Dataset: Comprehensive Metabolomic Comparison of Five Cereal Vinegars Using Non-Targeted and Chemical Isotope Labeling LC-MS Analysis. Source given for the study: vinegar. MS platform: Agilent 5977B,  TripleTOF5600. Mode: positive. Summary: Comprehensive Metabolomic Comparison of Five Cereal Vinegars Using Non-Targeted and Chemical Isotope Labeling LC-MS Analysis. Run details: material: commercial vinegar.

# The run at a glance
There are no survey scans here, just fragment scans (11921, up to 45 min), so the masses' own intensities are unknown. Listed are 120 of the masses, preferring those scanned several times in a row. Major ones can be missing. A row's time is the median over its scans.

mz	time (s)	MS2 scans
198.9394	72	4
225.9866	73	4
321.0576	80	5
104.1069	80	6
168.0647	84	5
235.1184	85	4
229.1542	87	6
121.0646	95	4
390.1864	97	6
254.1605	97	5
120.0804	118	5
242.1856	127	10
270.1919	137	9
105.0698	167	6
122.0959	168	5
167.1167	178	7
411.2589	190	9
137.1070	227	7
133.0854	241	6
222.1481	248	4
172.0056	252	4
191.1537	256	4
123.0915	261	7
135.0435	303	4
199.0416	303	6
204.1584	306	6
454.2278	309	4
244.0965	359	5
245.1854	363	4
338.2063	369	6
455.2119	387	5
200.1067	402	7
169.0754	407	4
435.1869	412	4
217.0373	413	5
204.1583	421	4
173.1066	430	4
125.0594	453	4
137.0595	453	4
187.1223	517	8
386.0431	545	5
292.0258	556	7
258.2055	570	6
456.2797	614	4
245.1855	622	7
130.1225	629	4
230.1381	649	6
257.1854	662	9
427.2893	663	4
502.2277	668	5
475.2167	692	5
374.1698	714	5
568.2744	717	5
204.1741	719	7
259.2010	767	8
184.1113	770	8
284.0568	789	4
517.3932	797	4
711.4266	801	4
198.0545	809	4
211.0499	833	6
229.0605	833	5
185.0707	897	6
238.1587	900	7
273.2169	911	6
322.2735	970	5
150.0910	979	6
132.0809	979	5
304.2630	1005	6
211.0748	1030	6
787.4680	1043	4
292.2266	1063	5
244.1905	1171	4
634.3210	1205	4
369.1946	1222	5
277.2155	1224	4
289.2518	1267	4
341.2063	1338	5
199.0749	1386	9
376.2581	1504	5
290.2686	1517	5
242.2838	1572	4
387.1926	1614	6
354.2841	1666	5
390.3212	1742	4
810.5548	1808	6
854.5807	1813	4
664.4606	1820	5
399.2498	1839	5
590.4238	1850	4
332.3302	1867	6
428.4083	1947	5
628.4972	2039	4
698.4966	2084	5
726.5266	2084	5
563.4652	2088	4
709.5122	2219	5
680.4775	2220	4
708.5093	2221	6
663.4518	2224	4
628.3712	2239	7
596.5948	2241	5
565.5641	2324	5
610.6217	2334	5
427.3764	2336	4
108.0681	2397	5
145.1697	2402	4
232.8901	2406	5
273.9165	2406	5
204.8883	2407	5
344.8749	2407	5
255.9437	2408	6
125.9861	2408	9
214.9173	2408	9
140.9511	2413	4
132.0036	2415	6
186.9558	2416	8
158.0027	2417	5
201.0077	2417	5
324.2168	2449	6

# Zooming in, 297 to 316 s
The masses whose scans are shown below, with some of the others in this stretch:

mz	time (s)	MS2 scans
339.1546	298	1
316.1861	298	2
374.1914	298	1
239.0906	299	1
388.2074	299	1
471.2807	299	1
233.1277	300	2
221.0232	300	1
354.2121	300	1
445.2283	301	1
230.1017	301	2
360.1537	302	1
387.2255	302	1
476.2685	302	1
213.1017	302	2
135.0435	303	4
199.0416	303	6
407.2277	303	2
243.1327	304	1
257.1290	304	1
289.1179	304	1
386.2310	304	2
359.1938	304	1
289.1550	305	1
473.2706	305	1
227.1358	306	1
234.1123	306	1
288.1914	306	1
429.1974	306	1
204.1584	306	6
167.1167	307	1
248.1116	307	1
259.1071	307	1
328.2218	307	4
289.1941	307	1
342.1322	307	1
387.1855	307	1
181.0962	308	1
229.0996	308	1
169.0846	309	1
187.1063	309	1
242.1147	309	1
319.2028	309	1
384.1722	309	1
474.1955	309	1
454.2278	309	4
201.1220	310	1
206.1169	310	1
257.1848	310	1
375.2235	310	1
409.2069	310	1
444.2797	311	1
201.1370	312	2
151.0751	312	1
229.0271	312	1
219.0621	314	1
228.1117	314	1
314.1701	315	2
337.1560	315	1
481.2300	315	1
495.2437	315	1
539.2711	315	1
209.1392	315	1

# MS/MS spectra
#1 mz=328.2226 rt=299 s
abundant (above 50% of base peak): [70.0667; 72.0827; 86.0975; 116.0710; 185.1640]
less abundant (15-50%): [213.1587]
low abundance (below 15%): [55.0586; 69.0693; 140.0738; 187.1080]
C16H30N3O4+; most likely C16H29N3O4 as [M+H]+. No structure assigned. Confidence 0.97.
Peak formulas, by exact mass: 69.0693 = C5H9+ | 86.0975 = C5H12N+ | 116.0710 = C5H10NO2+ | 185.1640 = C10H21N2O+ | 187.1080 = C8H15N2O3+ | 213.1587 = C11H21N2O2+
Possible structures for C16H29N3O4 [M+H]+ (probability): Ile-Val-Pro, CCC(C)C(N)C(=O)NC(C(=O)N1CCCC1C(=O)O)C(C)C 10% | Val-Ile-Pro, CCC(C)C(NC(=O)C(N)C(C)C)C(=O)N1CCCC1C(=O)O 8% | Leu-Val-Pro, CC(C)CC(N)C(=O)NC(C(=O)N1CCCC1C(=O)O)C(C)C 6% | Val-Leu-Pro, CC(C)CC(NC(=O)C(N)C(C)C)C(=O)N1CCCC1C(=O)O 4% | not listed 72%

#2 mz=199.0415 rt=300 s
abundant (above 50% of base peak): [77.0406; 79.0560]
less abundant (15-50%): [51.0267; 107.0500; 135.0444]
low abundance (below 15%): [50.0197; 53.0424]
Best ion formula, uncertain: C9H11O3S+. The call may need more than this one scan.

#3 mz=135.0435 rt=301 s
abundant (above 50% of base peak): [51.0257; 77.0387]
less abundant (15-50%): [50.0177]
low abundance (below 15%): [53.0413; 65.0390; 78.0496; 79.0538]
Composition C8H7O2+; not identified further. Confidence 0.98.
Peak formulas, by exact mass: 77.0387 = C6H5+ | 79.0538 = C6H7+

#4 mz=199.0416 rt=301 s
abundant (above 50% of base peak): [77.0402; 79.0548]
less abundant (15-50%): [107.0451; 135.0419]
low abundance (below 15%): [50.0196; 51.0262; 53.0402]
Best ion formula, uncertain: C9H11O3S+. The call may need more than this one scan. Some main peaks are unassigned, so the spectrum may be mixed.

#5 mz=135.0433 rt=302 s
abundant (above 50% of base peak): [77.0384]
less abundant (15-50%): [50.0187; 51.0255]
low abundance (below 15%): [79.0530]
Composition C8H7O2+; not identified further. Confidence 0.98.
Peak formulas, by exact mass: 77.0384 = C6H5+

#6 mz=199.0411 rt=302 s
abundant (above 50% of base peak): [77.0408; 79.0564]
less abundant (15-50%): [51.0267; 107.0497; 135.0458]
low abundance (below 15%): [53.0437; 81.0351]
Best ion formula, uncertain: C9H11O3S+. The call may need more than this one scan.

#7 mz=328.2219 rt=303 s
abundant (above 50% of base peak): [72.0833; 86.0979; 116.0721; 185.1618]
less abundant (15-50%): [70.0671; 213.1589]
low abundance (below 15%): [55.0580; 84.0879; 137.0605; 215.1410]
Best ion formula, uncertain: C16H30N3O4+. The call may need more than this one scan.

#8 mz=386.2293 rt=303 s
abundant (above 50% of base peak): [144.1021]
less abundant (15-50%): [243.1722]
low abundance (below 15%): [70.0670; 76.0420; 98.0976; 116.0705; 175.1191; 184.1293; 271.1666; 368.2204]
Small ions: 116.0705 C5H10NO2+, 98.0976 C6H12N+. Formula: undetermined. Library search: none.

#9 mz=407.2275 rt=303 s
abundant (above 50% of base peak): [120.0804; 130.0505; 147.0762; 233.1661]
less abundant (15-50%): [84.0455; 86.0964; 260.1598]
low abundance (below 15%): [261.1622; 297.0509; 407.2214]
Tentatively Phe-Leu-Gln, CC(C)CC(NC(=O)C(N)Cc1ccccc1)C(=O)NC(CCC(N)=O)C(=O)O or a related isomer (C20H30N4O5, [M+H]+). Confidence 0.53.
Peak formulas, by exact mass: 84.0455 = C4H6NO+ | 86.0964 = C5H12N+ | 120.0804 = C8H10N+ | 130.0505 = C5H8NO3+ | 147.0762 = C5H11N2O3+ | 233.1661 = C14H21N2O+ | 260.1598 = C11H22N3O4+
Possible structures for C20H30N4O5 [M+H]+ (probability): Phe-Leu-Gln, CC(C)CC(NC(=O)C(N)Cc1ccccc1)C(=O)NC(CCC(N)=O)C(=O)O 41% | Phe-Ile-Gln, CCC(C)C(NC(=O)C(N)Cc1ccccc1)C(=O)NC(CCC(N)=O)C(=O)O 8% | not listed 51%

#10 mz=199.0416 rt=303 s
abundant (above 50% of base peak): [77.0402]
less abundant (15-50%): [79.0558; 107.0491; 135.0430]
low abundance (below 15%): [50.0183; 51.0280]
Best ion formula, uncertain: C9H11O3S+. The call may need more than this one scan. Some main peaks are unassigned, so the spectrum may be mixed.

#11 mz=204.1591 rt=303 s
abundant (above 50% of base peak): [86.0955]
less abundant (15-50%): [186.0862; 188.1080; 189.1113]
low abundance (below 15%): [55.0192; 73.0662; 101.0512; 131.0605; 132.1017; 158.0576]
Best ion formula, uncertain: C10H22NO3+. Confidence 0.70.
Peak formulas, by exact mass: 86.0955 = C5H12N+ | 132.1017 = C6H14NO2+

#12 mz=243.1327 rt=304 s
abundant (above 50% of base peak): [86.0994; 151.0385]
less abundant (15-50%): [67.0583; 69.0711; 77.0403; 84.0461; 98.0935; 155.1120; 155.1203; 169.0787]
Formula: undetermined. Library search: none.

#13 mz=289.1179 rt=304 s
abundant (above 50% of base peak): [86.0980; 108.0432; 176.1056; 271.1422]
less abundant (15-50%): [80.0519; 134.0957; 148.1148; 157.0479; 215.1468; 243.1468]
Formula: undetermined. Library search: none.

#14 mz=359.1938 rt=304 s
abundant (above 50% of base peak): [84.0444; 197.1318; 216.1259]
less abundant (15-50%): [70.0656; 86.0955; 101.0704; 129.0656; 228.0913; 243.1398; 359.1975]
Small ions: 129.0656 C5H9N2O2+, 101.0704 C4H9N2O+, 86.0955 C5H12N+, 84.0444 C4H6NO+, 70.0656 C4H8N+. Formula candidates: C20H27N2O4+, score 0.08. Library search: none.

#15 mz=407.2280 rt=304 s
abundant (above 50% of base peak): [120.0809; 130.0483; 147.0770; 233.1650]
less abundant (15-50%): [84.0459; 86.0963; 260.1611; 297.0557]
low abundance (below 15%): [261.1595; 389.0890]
Tentatively Phe-Leu-Gln, CC(C)CC(NC(=O)C(N)Cc1ccccc1)C(=O)NC(CCC(N)=O)C(=O)O or a related isomer (C20H30N4O5, [M+H]+). Confidence 0.53.
Peak formulas, by exact mass: 86.0963 = C5H12N+ | 120.0809 = C8H10N+ | 147.0770 = C5H11N2O3+ | 233.1650 = C14H21N2O+ | 260.1611 = C11H22N3O4+ | 261.1595 = C15H21N2O2+
Possible structures for C20H30N4O5 [M+H]+ (probability): Phe-Leu-Gln, CC(C)CC(NC(=O)C(N)Cc1ccccc1)C(=O)NC(CCC(N)=O)C(=O)O 41% | Phe-Ile-Gln, CCC(C)C(NC(=O)C(N)Cc1ccccc1)C(=O)NC(CCC(N)=O)C(=O)O 8% | not listed 51%

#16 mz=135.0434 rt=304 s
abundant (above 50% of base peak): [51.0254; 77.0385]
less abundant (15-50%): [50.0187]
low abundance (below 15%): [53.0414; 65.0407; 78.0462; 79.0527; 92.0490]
Composition C8H7O2+; not identified further. Confidence 0.98.
Peak formulas, by exact mass: 77.0385 = C6H5+

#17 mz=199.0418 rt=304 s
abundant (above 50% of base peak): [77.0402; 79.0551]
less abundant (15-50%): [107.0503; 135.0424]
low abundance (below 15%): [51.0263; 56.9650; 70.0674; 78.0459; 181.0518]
Best ion formula, uncertain: C9H11O3S+. The call may need more than this one scan. Some main peaks are unassigned, so the spectrum may be mixed.

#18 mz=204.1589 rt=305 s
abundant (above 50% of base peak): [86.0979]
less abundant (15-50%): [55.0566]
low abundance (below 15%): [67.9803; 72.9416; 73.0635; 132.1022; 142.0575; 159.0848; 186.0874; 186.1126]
Composition C10H22NO3+; not identified further. This scan alone may not settle the call.

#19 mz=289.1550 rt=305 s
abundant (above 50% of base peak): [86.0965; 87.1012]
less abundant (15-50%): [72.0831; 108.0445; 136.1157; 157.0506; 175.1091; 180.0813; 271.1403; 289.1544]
Small ions: 86.0965 C5H12N+. Formula: undetermined. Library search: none.

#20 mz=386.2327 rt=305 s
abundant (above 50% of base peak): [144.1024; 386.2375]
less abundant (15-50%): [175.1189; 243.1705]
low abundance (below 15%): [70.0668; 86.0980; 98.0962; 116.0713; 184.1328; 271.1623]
Small ions: 116.0713 C5H10NO2+, 98.0962 C6H12N+. Formula: undetermined. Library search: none.

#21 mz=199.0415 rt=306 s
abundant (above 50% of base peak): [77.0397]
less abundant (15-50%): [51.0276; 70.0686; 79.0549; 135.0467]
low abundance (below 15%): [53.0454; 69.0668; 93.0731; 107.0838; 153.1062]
Best ion formula, uncertain: C9H11O3S+. The call may need more than this one scan. Confidence 0.61.
Peak formulas, by exact mass: 77.0397 = C6H5+ | 79.0549 = C6H7+
Possible structures for C9H10O3S [M+H]+ (probability): 2-(methylsulfinylmethyl)benzoic acid, CS(=O)Cc1ccccc1C(=O)O 11% | not listed 89%

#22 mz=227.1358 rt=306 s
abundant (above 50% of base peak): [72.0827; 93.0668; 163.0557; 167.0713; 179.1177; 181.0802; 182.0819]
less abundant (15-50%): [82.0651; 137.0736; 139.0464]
Formula: undetermined. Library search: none.

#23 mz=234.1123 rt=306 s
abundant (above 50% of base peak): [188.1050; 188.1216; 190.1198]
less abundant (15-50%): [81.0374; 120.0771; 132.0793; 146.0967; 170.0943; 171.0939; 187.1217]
C13H16NO3+; most likely C13H15NO3 as [M+H]+. No structure assigned.

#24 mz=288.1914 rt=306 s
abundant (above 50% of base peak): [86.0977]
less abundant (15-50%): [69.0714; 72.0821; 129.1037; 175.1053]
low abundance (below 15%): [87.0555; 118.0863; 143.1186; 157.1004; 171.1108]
Small ions: 143.1186 C7H15N2O+, 118.0863 C5H12NO2+, 87.0555 C3H7N2O+. Formula: undetermined. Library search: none.

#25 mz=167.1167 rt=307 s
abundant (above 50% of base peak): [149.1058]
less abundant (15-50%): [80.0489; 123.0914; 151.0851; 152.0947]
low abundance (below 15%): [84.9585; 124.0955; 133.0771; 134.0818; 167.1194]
C9H15N2O+; most likely C9H14N2O as [M+H]+. No structure assigned.

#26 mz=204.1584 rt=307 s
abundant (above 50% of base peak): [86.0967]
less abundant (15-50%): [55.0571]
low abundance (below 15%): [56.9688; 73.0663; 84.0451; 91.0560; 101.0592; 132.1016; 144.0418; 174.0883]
C10H22NO3+; most likely C10H21NO3 as [M+H]+. No structure assigned. This scan alone may not settle the call. Confidence 0.92.
Peak formulas, by exact mass: 84.0451 = C4H6NO+ | 86.0967 = C5H12N+ | 101.0592 = C5H9O2+ | 132.1016 = C6H14NO2+

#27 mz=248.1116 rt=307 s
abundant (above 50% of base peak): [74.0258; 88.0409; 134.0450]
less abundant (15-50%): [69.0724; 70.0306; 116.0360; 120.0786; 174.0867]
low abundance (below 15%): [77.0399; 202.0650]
Composition C10H18NO6+; not identified further. This scan alone may not settle the call. Some main peaks are unassigned, so the spectrum may be mixed.

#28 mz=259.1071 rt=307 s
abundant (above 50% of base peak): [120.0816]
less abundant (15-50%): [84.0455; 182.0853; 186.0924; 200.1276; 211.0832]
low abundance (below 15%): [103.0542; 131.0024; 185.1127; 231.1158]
C14H15N2O3+; most likely C14H14N2O3 as [M+H]+. No structure assigned. Confidence 0.83.
Peak formulas, by exact mass: 84.0455 = C4H6NO+ | 103.0542 = C8H7+ | 120.0816 = C8H10N+ | 182.0853 = C12H10N2+• | 186.0924 = C12H12NO+

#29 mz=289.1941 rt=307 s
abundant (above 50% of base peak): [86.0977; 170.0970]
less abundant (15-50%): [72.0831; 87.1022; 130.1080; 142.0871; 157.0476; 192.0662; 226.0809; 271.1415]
Small ions: 142.0871 C7H12NO2+. Formula: undetermined. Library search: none.

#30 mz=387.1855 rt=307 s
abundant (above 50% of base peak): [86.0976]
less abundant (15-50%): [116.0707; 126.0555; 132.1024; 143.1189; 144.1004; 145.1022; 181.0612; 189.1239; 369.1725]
C16H27N4O7+; most likely C16H26N4O7 as [M+H]+. No structure assigned. Confidence 0.82.
Peak formulas, by exact mass: 86.0976 = C5H12N+ | 116.0707 = C5H10NO2+ | 126.0555 = C6H8NO2+ | 132.1024 = C6H14NO2+ | 143.1189 = C7H15N2O+ | 181.0612 = C8H9N2O3+ | 189.1239 = C8H17N2O3+

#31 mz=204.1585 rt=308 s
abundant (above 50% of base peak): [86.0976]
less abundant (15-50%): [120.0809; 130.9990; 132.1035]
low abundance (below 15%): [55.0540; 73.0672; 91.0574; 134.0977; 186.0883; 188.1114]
C10H22NO3+; most likely C10H21NO3 as [M+H]+. No structure assigned. Confidence 0.92. Likely class: Carboxylic acids and derivatives. This scan alone may not settle the call.
Peak formulas, by exact mass: 55.0540 = C4H7+ | 86.0976 = C5H12N+ | 120.0809 = C8H10N+ | 134.0977 = C9H12N+

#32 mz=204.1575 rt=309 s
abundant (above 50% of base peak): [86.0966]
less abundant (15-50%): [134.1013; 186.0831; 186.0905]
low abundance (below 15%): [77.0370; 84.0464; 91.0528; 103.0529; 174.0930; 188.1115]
C10H22NO3+; most likely C10H21NO3 as [M+H]+. No structure assigned.

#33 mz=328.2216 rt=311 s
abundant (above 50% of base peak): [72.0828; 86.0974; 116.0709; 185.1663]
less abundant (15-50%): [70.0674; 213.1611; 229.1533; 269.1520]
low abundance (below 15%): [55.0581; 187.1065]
C16H30N3O4+; most likely C16H29N3O4 as [M+H]+. No structure assigned. Confidence 0.97. Likely class: Carboxylic acids and derivatives.
Peak formulas, by exact mass: 86.0974 = C5H12N+ | 116.0709 = C5H10NO2+ | 185.1663 = C10H21N2O+ | 187.1065 = C8H15N2O3+ | 213.1611 = C11H21N2O2+ | 229.1533 = C11H21N2O3+
Possible structures for C16H29N3O4 [M+H]+ (probability): Ile-Val-Pro, CCC(C)C(N)C(=O)NC(C(=O)N1CCCC1C(=O)O)C(C)C 10% | Val-Ile-Pro, CCC(C)C(NC(=O)C(N)C(C)C)C(=O)N1CCCC1C(=O)O 8% | Leu-Val-Pro, CC(C)CC(N)C(=O)NC(C(=O)N1CCCC1C(=O)O)C(C)C 6% | Val-Leu-Pro, CC(C)CC(NC(=O)C(N)C(C)C)C(=O)N1CCCC1C(=O)O 4% | not listed 72%

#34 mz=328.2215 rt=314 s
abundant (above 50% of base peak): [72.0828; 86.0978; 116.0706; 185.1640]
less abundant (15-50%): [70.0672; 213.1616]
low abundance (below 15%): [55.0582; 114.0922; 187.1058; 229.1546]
Best ion formula, uncertain: C16H30N3O4+. The call may need more than this one scan.

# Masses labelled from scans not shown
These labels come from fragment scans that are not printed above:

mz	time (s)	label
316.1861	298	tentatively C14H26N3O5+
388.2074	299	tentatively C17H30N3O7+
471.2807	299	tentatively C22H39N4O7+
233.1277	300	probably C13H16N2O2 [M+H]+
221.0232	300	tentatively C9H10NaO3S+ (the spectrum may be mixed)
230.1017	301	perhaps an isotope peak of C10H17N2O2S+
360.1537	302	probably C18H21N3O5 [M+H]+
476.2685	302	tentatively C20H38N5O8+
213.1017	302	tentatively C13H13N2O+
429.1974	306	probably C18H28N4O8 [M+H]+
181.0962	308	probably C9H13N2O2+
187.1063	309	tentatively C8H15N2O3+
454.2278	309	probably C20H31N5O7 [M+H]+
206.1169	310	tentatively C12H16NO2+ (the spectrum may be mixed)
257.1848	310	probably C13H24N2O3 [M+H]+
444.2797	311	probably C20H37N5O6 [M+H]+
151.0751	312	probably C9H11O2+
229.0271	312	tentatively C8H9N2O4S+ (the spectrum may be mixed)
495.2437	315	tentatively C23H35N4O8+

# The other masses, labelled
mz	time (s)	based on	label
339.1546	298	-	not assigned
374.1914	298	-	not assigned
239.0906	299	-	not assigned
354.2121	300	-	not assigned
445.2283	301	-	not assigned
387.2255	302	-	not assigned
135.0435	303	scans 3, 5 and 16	C8H7O2+
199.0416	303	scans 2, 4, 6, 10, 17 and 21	tentatively C9H11O3S+
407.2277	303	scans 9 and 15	tentatively Phe-Leu-Gln or an isomer, C20H30N4O5 [M+H]+
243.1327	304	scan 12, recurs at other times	not assigned (perhaps background, or a peak's tail)
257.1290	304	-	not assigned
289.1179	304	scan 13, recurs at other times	not assigned (perhaps background, or a peak's tail)
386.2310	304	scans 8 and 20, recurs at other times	not assigned (perhaps background, or a peak's tail)
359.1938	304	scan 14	not assigned
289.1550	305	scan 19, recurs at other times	not assigned (perhaps background, or a peak's tail)
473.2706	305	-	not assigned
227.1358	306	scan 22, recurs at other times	not assigned (perhaps background, or a peak's tail)
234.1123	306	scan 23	probably C13H15NO3 [M+H]+
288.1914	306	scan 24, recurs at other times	not assigned (perhaps background, or a peak's tail)
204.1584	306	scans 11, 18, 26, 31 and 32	probably C10H21NO3 [M+H]+
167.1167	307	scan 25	probably C9H14N2O [M+H]+
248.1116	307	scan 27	probably C10H18NO6+ (the spectrum may be mixed)
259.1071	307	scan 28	probably C14H14N2O3 [M+H]+
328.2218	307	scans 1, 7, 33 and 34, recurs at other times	probably C16H29N3O4 [M+H]+ (perhaps background, or a peak's tail)
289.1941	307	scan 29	not assigned
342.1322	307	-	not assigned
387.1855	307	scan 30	probably C16H26N4O7 [M+H]+
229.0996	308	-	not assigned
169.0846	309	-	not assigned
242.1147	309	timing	probably [M+K]+ of the molecule that gives 204.1584 (C10H21NO3)
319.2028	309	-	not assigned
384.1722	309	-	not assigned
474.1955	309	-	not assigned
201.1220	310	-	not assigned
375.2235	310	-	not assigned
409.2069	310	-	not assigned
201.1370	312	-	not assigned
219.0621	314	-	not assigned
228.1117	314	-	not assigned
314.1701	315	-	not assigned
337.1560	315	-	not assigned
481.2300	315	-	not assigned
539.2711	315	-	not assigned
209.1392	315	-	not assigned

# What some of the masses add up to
- At 306 s, 2 masses probably come from one molecule, C10H21NO3: 204.1584 [M+H]+ and 242.1147 [M+K]+.